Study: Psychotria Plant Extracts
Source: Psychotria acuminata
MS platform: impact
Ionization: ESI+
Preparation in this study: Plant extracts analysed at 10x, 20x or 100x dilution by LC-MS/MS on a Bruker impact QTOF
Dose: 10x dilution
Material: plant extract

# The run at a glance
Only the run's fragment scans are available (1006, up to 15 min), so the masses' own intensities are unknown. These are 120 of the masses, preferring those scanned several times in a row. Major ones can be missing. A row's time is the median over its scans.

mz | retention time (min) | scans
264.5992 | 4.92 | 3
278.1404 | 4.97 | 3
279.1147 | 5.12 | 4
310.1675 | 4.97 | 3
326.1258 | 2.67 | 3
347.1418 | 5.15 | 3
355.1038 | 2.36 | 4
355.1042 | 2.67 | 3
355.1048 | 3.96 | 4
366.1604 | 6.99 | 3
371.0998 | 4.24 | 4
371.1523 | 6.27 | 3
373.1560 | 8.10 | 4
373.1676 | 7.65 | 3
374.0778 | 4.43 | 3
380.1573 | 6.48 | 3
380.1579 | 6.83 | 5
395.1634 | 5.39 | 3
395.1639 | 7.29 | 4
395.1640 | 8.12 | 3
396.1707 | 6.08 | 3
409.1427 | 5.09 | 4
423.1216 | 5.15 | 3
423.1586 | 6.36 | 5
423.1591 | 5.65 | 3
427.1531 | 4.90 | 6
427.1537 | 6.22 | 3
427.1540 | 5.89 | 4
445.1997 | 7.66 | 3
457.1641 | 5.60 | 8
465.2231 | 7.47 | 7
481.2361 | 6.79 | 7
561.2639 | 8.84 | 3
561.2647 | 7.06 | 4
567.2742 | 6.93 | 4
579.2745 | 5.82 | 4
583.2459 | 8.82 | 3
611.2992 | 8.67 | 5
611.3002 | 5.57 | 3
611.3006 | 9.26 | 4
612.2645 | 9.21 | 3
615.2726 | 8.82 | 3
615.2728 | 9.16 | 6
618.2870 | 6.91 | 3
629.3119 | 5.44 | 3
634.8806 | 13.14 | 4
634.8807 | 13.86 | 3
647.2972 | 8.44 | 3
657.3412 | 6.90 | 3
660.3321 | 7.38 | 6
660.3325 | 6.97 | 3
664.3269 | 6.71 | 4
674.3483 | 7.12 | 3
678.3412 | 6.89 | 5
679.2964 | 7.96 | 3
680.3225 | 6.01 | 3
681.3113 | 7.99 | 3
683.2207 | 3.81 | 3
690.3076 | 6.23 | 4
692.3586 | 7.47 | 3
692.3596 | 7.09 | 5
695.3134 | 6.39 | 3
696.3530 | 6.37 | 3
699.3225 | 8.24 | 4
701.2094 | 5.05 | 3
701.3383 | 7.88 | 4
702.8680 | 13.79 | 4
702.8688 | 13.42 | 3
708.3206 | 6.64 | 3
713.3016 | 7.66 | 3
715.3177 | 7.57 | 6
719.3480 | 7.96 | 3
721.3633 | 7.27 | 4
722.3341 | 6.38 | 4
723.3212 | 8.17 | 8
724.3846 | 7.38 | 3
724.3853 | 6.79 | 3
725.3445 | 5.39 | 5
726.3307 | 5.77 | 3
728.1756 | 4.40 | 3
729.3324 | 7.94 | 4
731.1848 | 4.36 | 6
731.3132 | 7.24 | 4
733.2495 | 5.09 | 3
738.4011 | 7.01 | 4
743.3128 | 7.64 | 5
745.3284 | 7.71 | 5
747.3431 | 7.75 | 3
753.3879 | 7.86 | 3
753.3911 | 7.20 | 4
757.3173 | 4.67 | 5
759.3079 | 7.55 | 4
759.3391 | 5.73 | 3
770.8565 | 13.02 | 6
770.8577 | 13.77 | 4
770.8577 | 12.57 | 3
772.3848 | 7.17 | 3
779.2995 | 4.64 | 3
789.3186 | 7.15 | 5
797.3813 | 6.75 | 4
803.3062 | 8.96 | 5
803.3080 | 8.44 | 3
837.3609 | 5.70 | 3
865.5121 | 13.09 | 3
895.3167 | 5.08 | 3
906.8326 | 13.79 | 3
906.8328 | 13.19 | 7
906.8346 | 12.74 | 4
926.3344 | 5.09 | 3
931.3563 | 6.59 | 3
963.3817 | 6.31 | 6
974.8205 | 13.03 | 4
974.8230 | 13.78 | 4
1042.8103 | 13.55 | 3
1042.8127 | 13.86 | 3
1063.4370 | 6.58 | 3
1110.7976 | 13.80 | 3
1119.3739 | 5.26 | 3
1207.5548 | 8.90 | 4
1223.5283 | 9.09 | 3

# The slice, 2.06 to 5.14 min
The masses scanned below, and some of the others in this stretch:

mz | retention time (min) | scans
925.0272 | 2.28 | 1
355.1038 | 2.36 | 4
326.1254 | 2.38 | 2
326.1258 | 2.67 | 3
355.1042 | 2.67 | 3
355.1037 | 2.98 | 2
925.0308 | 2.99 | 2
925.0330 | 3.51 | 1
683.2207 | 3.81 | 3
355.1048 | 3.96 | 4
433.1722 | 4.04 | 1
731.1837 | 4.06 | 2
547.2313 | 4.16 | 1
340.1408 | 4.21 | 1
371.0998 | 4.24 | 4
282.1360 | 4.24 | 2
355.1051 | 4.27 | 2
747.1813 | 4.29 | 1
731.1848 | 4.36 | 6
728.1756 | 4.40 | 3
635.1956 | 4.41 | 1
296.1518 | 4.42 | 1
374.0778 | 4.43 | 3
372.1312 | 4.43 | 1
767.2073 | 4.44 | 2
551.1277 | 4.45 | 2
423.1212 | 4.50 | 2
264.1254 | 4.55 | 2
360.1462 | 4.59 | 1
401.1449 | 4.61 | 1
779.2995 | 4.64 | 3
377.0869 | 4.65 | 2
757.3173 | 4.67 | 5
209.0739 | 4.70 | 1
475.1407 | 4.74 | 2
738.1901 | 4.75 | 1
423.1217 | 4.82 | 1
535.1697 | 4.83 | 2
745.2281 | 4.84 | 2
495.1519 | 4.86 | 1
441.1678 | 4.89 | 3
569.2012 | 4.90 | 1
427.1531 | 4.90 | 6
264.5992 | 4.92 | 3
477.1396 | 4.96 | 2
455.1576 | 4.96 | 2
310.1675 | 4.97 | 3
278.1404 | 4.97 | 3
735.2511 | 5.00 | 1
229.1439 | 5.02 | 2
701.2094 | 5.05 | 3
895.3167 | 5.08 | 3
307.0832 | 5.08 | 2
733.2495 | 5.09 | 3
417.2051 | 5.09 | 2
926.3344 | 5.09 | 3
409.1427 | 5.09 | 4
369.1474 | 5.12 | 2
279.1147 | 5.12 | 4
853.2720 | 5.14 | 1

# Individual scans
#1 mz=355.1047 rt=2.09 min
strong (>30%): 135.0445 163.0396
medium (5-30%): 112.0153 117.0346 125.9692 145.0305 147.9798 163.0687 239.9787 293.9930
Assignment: Tentatively Chlorogenic Acid, O=C(C=Cc1ccc(O)c(O)c1)OC1CC(O)(C(=O)O)CC(O)C1O or a related isomer (C16H18O9, [M+H]+).
Assigned peaks:
135.0445 C8H7O2+
163.0396 C9H7O3+
Chance of each structure for C16H18O9 [M+H]+:
Chlorogenic Acid, O=C(C=Cc1ccc(O)c(O)c1)OC1CC(O)(C(=O)O)CC(O)C1O (26%)
O=COC1(O)CC(O)C(O)C(OC(=O)C=Cc2ccc(O)c(O)c2)C1 (5%)
other (69%)

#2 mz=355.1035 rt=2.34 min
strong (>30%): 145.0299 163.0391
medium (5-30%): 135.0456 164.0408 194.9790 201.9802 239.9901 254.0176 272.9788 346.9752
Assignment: Tentatively Chlorogenic Acid, O=C(C=Cc1ccc(O)c(O)c1)OC1CC(O)(C(=O)O)CC(O)C1O or a related isomer (C16H18O9, [M+H]+).

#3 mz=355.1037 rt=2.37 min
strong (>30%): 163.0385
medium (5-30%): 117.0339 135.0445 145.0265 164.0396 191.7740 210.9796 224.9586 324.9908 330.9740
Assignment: C16H19O9+; most likely C16H18O9 as [M+H]+. No structure assigned. Class: Cinnamic acids and derivatives.
Assigned peaks:
117.0339 C8H5O+
135.0445 C8H7O2+
163.0385 C9H7O3+
Chance of each structure for C16H18O9 [M+H]+:
Chlorogenic Acid, O=C(C=Cc1ccc(O)c(O)c1)OC1CC(O)(C(=O)O)CC(O)C1O (7%)
O=C(C=Cc1ccc(O)c(O)c1)OC1CC(O)CC(O)(C(=O)O)C1O (5%)
O=C(C=Cc1ccc(O)c(O)c1)OC1CC(O)C(C(=O)O)C(O)C1O (4%)
other (84%)

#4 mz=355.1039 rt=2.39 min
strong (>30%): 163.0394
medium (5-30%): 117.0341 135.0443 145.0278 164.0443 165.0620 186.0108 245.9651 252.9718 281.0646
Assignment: Composition C16H19O9+; not identified further.
Assigned peaks:
117.0341 C8H5O+
135.0443 C8H7O2+
145.0278 C9H5O2+
163.0394 C9H7O3+
281.0646 C13H13O7+ loss of C3H6O2
Chance of each structure for C16H18O9 [M+H]+:
Chlorogenic Acid, O=C(C=Cc1ccc(O)c(O)c1)OC1CC(O)(C(=O)O)CC(O)C1O (7%)
3-O-caffeoyl-2-(2-propyl)-2-hydroxybutanedioic acid, CC(C)C(O)(C(=O)O)C(OC(=O)C=Cc1ccc(O)c(O)c1)C(=O)O (7%)
O=COC1(O)CC(O)C(O)C(OC(=O)C=Cc2ccc(O)c(O)c2)C1 (4%)
Cryptochlorogenic acid, O=C(C=Cc1ccc(O)c(O)c1)OC1C(O)CC(O)(C(=O)O)CC1O (4%)
other (78%)

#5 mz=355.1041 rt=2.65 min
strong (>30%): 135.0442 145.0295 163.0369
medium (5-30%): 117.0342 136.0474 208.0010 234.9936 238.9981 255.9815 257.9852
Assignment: Composition C16H19O9+; not identified further. Much of the strong signal is not assigned to this ion.

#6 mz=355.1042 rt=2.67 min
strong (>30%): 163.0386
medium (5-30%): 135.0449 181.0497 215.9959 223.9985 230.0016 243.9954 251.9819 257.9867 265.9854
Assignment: Tentatively Chlorogenic Acid, O=C(C=Cc1ccc(O)c(O)c1)OC1CC(O)(C(=O)O)CC(O)C1O or a related isomer (C16H18O9, [M+H]+). Much of the strong signal is not assigned to this ion.

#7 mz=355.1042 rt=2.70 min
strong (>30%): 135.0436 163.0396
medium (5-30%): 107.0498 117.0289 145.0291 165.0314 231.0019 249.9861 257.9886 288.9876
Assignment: Tentatively Chlorogenic Acid, O=C(C=Cc1ccc(O)c(O)c1)OC1CC(O)(C(=O)O)CC(O)C1O or a related isomer (C16H18O9, [M+H]+). Much of the strong signal is not assigned to this ion.

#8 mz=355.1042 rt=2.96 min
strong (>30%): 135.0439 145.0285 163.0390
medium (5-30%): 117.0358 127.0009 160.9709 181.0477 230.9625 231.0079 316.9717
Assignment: Tentatively Chlorogenic Acid, O=C(C=Cc1ccc(O)c(O)c1)OC1CC(O)(C(=O)O)CC(O)C1O or a related isomer (C16H18O9, [M+H]+).

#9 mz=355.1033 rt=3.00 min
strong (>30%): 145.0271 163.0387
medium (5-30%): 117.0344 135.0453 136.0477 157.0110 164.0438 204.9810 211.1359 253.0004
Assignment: Composition C16H19O9+; not identified further.

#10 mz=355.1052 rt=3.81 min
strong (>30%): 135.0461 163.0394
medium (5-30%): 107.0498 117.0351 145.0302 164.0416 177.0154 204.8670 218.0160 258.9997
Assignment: Tentatively Chlorogenic Acid, O=C(C=Cc1ccc(O)c(O)c1)OC1CC(O)(C(=O)O)CC(O)C1O or a related isomer (C16H18O9, [M+H]+).
Assigned peaks:
107.0498 C7H7O+
163.0394 C9H7O3+
Chance of each structure for C16H18O9 [M+H]+:
Chlorogenic Acid, O=C(C=Cc1ccc(O)c(O)c1)OC1CC(O)(C(=O)O)CC(O)C1O (11%)
O=COC1(O)CC(O)C(O)C(OC(=O)C=Cc2ccc(O)c(O)c2)C1 (7%)
other (82%)

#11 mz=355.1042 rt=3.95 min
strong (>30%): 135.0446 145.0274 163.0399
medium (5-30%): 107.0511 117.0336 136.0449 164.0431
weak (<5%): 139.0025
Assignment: Tentatively Chlorogenic Acid, O=C(C=Cc1ccc(O)c(O)c1)OC1CC(O)(C(=O)O)CC(O)C1O or a related isomer (C16H18O9, [M+H]+).
Assigned peaks:
117.0336 C8H5O+
135.0446 C8H7O2+
163.0399 C9H7O3+
Chance of each structure for C16H18O9 [M+H]+:
Chlorogenic Acid, O=C(C=Cc1ccc(O)c(O)c1)OC1CC(O)(C(=O)O)CC(O)C1O (38%)
Cryptochlorogenic acid, O=C(C=Cc1ccc(O)c(O)c1)OC1C(O)CC(O)(C(=O)O)CC1O (10%)
1-Caffeoylquinic acid, O=C(C=Cc1ccc(O)c(O)c1)OC1(C(=O)O)CC(O)C(O)C(O)C1 (7%)
3-O-caffeoyl-2-(2-propyl)-2-hydroxybutanedioic acid, CC(C)C(O)(C(=O)O)C(OC(=O)C=Cc1ccc(O)c(O)c1)C(=O)O (3%)
O=C(C=Cc1ccc(O)c(O)c1)OC(=O)C1(O)CC(O)C(O)C(O)C1 (3%)
other (39%)

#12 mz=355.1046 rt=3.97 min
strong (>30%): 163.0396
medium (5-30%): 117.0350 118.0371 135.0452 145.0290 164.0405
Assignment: C16H19O9+; most likely C16H18O9 as [M+H]+. No structure assigned.
Assigned peaks:
145.0290 C9H5O2+
163.0396 C9H7O3+

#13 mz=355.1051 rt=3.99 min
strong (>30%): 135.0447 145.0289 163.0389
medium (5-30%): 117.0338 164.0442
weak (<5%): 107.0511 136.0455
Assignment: C16H19O9+; most likely C16H18O9 as [M+H]+. No structure assigned. A better scan would help confirm this.
Assigned peaks:
117.0338 C8H5O+
135.0447 C8H7O2+
145.0289 C9H5O2+
163.0389 C9H7O3+

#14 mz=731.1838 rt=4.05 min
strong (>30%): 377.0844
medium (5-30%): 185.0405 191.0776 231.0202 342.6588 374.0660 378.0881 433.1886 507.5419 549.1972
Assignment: Ion formula probably C32H36NaO18+. A better scan would help confirm this.
Assigned peaks:
377.0844 C16H18NaO9+
549.1972 C27H33O12+

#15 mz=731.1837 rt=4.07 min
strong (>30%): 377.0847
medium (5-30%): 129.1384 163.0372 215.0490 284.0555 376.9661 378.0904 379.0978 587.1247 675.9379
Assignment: Ion formula probably C32H36NaO18+.
Assigned peaks:
163.0372 C7H8NaO3+
377.0847 C16H18NaO9+
379.0978 C25H15O4+
587.1247 C24H27O17+

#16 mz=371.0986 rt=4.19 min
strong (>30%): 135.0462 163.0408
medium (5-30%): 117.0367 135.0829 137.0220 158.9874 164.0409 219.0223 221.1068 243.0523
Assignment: Ion formula probably C16H19O10+. A better scan would help confirm this. Much of the strong signal is not assigned to this ion.

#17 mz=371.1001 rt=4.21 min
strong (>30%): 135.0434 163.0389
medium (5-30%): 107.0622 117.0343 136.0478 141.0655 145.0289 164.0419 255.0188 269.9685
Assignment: Ion formula probably C16H19O10+.
Assigned peaks:
117.0343 C8H5O+
135.0434 C8H7O2+
145.0289 C9H5O2+
163.0389 C9H7O3+

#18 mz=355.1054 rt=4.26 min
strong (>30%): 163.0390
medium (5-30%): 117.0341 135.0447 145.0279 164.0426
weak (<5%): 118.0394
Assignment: Likely Chlorogenic Acid, O=C(C=Cc1ccc(O)c(O)c1)OC1CC(O)(C(=O)O)CC(O)C1O (C16H18O9, [M+H]+). Class: Cinnamic acids and derivatives.
Assigned peaks:
117.0341 C8H5O+
135.0447 C8H7O2+ (piece *C=Cc1ccc(O)c(O)c1)
145.0279 C9H5O2+
163.0390 C9H7O3+ caffeoyl acylium
Chance of each structure for C16H18O9 [M+H]+:
Chlorogenic Acid, O=C(C=Cc1ccc(O)c(O)c1)OC1CC(O)(C(=O)O)CC(O)C1O (85%)
Cryptochlorogenic acid, O=C(C=Cc1ccc(O)c(O)c1)OC1C(O)CC(O)(C(=O)O)CC1O (4%)
other (11%)

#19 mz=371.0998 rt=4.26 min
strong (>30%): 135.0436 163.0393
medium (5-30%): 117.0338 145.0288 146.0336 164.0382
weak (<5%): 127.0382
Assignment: Ion formula probably C16H19O10+.
Assigned peaks:
117.0338 C8H5O+
127.0382 C6H7O3+
135.0436 C8H7O2+
145.0288 C9H5O2+
163.0393 C9H7O3+
Chance of each structure for C16H18O10 [M+H]+:
O=C(C=Cc1ccc(O)c(O)c1)OC1CC(O)(C(=O)O)C(O)C(O)C1O (12%)
O=C(C=Cc1ccc(O)c(O)c1)OC1C(O)C(O)CC(O)(C(=O)O)C1O (in silico) (7%)
O=C(C=Cc1ccc(O)c(O)c1)OC1(O)CC(O)(C(=O)O)CC(O)C1O (3%)
O=C(C=Cc1ccc(O)c(O)c1)OC1C(C(=O)O)OC(CO)C(O)C1O (3%)
other (75%)

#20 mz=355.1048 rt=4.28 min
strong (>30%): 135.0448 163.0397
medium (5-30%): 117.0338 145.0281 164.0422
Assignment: Likely Chlorogenic Acid, O=C(C=Cc1ccc(O)c(O)c1)OC1CC(O)(C(=O)O)CC(O)C1O (C16H18O9, [M+H]+). Class: Cinnamic acids and derivatives.
Assigned peaks:
117.0338 C8H5O+
135.0448 C8H7O2+ (piece *C=Cc1ccc(O)c(O)c1)
145.0281 C9H5O2+
163.0397 C9H7O3+ caffeoyl acylium
Chance of each structure for C16H18O9 [M+H]+:
Chlorogenic Acid, O=C(C=Cc1ccc(O)c(O)c1)OC1CC(O)(C(=O)O)CC(O)C1O (85%)
Cryptochlorogenic acid, O=C(C=Cc1ccc(O)c(O)c1)OC1C(O)CC(O)(C(=O)O)CC1O (4%)
other (11%)

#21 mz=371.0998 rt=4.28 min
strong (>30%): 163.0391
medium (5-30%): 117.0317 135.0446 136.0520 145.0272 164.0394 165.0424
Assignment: Ion formula probably C16H19O10+.
Assigned peaks:
135.0446 C8H7O2+
163.0391 C9H7O3+
Chance of each structure for C16H18O10 [M+H]+:
O=C(C=Cc1ccc(O)c(O)c1)OC1CC(O)(C(=O)O)C(O)C(O)C1O (12%)
O=C(C=Cc1ccc(O)c(O)c1)OC1C(O)C(O)CC(O)(C(=O)O)C1O (in silico) (7%)
O=C(C=Cc1ccc(O)c(O)c1)OC1(O)CC(O)(C(=O)O)CC(O)C1O (3%)
O=C(C=Cc1ccc(O)c(O)c1)OC1C(C(=O)O)OC(CO)C(O)C1O (3%)
other (75%)

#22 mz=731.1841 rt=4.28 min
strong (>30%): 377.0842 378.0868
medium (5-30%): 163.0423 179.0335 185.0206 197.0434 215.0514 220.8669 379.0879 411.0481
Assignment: Ion formula probably C32H36NaO18+.
Assigned peaks:
179.0335 C9H7O4+
185.0206 C9H6NaO3+
377.0842 C16H18NaO9+

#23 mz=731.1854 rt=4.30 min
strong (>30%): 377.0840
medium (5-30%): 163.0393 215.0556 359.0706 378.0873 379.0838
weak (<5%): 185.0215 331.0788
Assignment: Composition C32H36NaO18+; not identified further. Class: Organooxygen compounds.
Assigned peaks:
163.0393 C9H7O3+
185.0215 C9H6NaO3+
215.0556 C9H11O6+
331.0788 C15H16NaO7+
377.0840 C16H18NaO9+
379.0838 C12H20NaO12+

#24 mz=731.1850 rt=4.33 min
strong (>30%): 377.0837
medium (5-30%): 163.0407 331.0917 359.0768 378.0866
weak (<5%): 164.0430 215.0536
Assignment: Composition C32H36NaO18+; not identified further. Class: Organooxygen compounds.
Assigned peaks:
359.0768 C18H15O8+
377.0837 C16H18NaO9+

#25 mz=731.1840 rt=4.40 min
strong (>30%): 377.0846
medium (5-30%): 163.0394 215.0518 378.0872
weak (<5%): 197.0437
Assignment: Composition C32H36NaO18+; not identified further. Class: Organooxygen compounds.
Assigned peaks:
163.0394 C9H7O3+
197.0437 C9H9O5+
215.0518 C7H12NaO6+
377.0846 C16H18NaO9+

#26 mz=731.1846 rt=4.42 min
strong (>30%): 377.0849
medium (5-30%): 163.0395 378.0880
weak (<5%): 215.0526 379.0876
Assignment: Composition C32H36NaO18+; not identified further. Class: Organooxygen compounds.
Assigned peaks:
163.0395 C9H7O3+
215.0526 C7H12NaO6+
377.0849 C16H18NaO9+
379.0876 C14H19O12+

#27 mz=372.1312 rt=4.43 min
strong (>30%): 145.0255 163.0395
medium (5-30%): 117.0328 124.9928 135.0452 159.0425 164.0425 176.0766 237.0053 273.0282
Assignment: Composition C16H22NO9+; not identified further.
Assigned peaks:
117.0328 C8H5O+
163.0395 C9H7O3+

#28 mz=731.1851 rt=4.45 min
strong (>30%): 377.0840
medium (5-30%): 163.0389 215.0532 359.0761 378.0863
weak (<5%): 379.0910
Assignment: Composition C32H36NaO18+; not identified further. Class: Organooxygen compounds.
Assigned peaks:
163.0389 C9H7O3+
215.0532 C7H12NaO6+
359.0761 C18H15O8+
377.0840 C16H18NaO9+

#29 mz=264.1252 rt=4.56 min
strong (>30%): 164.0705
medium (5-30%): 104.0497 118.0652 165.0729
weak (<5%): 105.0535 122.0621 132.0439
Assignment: Ion formula probably C14H18NO4+.
Assigned peaks:
104.0497 C7H6N+
118.0652 C8H8N+
132.0439 C8H6NO+
164.0705 C9H10NO2+

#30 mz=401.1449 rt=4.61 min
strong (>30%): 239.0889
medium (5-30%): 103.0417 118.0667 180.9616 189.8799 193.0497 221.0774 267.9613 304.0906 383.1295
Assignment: Ion formula probably C16H26NaO10+. This ion alone may not settle the call.

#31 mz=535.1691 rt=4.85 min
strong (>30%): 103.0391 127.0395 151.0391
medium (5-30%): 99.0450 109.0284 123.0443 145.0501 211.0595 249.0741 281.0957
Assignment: Ion formula probably C22H31O15+.
Assigned peaks:
99.0450 C5H7O2+
103.0391 C4H7O3+
109.0284 C6H5O2+
123.0443 C7H7O2+
127.0395 C6H7O3+
145.0501 C6H9O4+
151.0391 C8H7O3+
211.0595 C10H11O5+
281.0957 C21H13O+

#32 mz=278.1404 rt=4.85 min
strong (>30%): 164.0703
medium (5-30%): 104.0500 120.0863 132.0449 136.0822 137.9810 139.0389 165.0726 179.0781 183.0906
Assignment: Ion formula probably C15H20NO4+.
Assigned peaks:
104.0500 C7H6N+
132.0449 C8H6NO+
139.0389 C7H7O3+
164.0703 C9H10NO2+
Chance of each structure for C15H19NO4 [M+H]+:
N-[3-acetyl-4-(oxiran-2-ylmethoxy)phenyl]butanamide, CCCC(=O)Nc1ccc(OCC2CO2)c(C(C)=O)c1 (14%)
other (86%)

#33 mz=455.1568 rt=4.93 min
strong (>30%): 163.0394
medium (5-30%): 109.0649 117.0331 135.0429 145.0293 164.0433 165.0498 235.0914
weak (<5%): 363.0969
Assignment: Composition C21H27O11+; not identified further.
Assigned peaks:
109.0649 C7H9O+
117.0331 C8H5O+
145.0293 C9H5O2+
163.0394 C9H7O3+

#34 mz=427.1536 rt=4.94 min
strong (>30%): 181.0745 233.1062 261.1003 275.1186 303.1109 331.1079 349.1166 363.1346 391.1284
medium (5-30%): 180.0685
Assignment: Reads as metal adduct ion. A better scan would help confirm this.

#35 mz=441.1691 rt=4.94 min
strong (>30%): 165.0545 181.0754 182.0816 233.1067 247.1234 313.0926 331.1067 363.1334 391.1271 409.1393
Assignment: Likely calcium adduct ion: CaC17H29N4O7+.

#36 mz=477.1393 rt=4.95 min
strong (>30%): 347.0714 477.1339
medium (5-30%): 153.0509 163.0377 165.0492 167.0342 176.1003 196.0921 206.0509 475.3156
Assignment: Composition C21H26NaO11+; not identified further. This ion alone may not settle the call.

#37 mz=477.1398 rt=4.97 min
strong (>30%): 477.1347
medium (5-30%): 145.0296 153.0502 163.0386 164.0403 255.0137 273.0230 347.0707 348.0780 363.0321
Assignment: Composition C21H26NaO11+; not identified further. This ion alone may not settle the call.

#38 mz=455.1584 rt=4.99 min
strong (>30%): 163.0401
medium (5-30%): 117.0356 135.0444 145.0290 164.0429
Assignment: Composition C21H27O11+; not identified further.

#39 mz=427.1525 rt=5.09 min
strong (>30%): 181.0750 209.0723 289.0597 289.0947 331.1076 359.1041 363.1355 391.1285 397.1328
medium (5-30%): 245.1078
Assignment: Reads as metal adduct ion. A better scan would help confirm this.

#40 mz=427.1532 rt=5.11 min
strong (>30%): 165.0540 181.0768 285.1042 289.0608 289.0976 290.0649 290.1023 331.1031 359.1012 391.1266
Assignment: Reads as metal adduct ion.

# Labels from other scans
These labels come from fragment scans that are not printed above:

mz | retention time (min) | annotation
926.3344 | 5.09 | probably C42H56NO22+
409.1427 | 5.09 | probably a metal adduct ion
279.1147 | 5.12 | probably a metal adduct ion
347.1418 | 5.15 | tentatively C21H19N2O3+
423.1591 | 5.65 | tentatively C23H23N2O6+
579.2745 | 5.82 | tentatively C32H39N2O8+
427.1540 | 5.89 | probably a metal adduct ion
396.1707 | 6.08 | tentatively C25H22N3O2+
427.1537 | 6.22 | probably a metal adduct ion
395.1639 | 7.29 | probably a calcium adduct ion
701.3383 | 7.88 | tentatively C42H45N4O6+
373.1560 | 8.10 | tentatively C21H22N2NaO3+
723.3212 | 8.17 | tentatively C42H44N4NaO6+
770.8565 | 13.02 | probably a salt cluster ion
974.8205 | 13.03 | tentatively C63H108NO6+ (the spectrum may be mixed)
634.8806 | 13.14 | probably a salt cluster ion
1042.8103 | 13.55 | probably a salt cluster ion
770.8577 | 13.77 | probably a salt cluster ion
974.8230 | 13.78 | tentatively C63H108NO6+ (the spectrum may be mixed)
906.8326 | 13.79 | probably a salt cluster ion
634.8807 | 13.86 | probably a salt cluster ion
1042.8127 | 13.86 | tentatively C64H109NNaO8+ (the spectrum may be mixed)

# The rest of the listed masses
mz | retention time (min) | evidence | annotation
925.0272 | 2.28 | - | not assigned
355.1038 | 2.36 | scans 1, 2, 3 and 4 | tentatively Chlorogenic Acid or an isomer, C16H18O9 [M+H]+
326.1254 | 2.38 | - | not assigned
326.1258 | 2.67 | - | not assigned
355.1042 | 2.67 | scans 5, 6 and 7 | tentatively Chlorogenic Acid or an isomer, C16H18O9 [M+H]+ (the spectrum may be mixed)
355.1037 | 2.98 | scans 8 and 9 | tentatively Chlorogenic Acid or an isomer, C16H18O9 [M+H]+
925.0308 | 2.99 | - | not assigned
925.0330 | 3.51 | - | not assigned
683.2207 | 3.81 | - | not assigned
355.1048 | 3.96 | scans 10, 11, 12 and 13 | tentatively Chlorogenic Acid or an isomer, C16H18O9 [M+H]+
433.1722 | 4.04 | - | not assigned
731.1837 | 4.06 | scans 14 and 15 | tentatively C32H36NaO18+
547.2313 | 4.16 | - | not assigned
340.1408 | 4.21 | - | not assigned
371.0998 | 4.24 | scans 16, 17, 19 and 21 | tentatively C16H19O10+ (the spectrum may be mixed)
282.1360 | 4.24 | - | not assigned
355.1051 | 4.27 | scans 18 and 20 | likely Chlorogenic Acid, C16H18O9 [M+H]+
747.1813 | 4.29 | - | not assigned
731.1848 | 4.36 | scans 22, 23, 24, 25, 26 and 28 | tentatively C32H36NaO18+
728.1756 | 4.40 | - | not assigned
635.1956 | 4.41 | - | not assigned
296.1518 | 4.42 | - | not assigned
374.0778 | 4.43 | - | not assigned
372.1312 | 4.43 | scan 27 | C16H22NO9+
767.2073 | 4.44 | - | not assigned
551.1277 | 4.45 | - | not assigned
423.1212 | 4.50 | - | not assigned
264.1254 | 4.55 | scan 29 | tentatively C14H18NO4+
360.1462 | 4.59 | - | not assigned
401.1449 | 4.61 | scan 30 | tentatively C16H26NaO10+
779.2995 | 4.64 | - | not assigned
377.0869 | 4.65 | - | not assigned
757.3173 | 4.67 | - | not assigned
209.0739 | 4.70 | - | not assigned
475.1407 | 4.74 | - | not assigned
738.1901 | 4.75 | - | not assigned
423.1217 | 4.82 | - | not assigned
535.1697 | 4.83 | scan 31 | tentatively C22H31O15+
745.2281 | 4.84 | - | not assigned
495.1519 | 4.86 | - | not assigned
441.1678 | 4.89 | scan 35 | probably a calcium adduct ion
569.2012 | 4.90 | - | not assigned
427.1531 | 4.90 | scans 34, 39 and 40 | probably a metal adduct ion
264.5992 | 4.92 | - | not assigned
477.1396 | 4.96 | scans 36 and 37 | probably C21H26NaO11+
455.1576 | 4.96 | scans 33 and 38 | C21H27O11+
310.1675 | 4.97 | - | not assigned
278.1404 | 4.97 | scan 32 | tentatively C15H20NO4+
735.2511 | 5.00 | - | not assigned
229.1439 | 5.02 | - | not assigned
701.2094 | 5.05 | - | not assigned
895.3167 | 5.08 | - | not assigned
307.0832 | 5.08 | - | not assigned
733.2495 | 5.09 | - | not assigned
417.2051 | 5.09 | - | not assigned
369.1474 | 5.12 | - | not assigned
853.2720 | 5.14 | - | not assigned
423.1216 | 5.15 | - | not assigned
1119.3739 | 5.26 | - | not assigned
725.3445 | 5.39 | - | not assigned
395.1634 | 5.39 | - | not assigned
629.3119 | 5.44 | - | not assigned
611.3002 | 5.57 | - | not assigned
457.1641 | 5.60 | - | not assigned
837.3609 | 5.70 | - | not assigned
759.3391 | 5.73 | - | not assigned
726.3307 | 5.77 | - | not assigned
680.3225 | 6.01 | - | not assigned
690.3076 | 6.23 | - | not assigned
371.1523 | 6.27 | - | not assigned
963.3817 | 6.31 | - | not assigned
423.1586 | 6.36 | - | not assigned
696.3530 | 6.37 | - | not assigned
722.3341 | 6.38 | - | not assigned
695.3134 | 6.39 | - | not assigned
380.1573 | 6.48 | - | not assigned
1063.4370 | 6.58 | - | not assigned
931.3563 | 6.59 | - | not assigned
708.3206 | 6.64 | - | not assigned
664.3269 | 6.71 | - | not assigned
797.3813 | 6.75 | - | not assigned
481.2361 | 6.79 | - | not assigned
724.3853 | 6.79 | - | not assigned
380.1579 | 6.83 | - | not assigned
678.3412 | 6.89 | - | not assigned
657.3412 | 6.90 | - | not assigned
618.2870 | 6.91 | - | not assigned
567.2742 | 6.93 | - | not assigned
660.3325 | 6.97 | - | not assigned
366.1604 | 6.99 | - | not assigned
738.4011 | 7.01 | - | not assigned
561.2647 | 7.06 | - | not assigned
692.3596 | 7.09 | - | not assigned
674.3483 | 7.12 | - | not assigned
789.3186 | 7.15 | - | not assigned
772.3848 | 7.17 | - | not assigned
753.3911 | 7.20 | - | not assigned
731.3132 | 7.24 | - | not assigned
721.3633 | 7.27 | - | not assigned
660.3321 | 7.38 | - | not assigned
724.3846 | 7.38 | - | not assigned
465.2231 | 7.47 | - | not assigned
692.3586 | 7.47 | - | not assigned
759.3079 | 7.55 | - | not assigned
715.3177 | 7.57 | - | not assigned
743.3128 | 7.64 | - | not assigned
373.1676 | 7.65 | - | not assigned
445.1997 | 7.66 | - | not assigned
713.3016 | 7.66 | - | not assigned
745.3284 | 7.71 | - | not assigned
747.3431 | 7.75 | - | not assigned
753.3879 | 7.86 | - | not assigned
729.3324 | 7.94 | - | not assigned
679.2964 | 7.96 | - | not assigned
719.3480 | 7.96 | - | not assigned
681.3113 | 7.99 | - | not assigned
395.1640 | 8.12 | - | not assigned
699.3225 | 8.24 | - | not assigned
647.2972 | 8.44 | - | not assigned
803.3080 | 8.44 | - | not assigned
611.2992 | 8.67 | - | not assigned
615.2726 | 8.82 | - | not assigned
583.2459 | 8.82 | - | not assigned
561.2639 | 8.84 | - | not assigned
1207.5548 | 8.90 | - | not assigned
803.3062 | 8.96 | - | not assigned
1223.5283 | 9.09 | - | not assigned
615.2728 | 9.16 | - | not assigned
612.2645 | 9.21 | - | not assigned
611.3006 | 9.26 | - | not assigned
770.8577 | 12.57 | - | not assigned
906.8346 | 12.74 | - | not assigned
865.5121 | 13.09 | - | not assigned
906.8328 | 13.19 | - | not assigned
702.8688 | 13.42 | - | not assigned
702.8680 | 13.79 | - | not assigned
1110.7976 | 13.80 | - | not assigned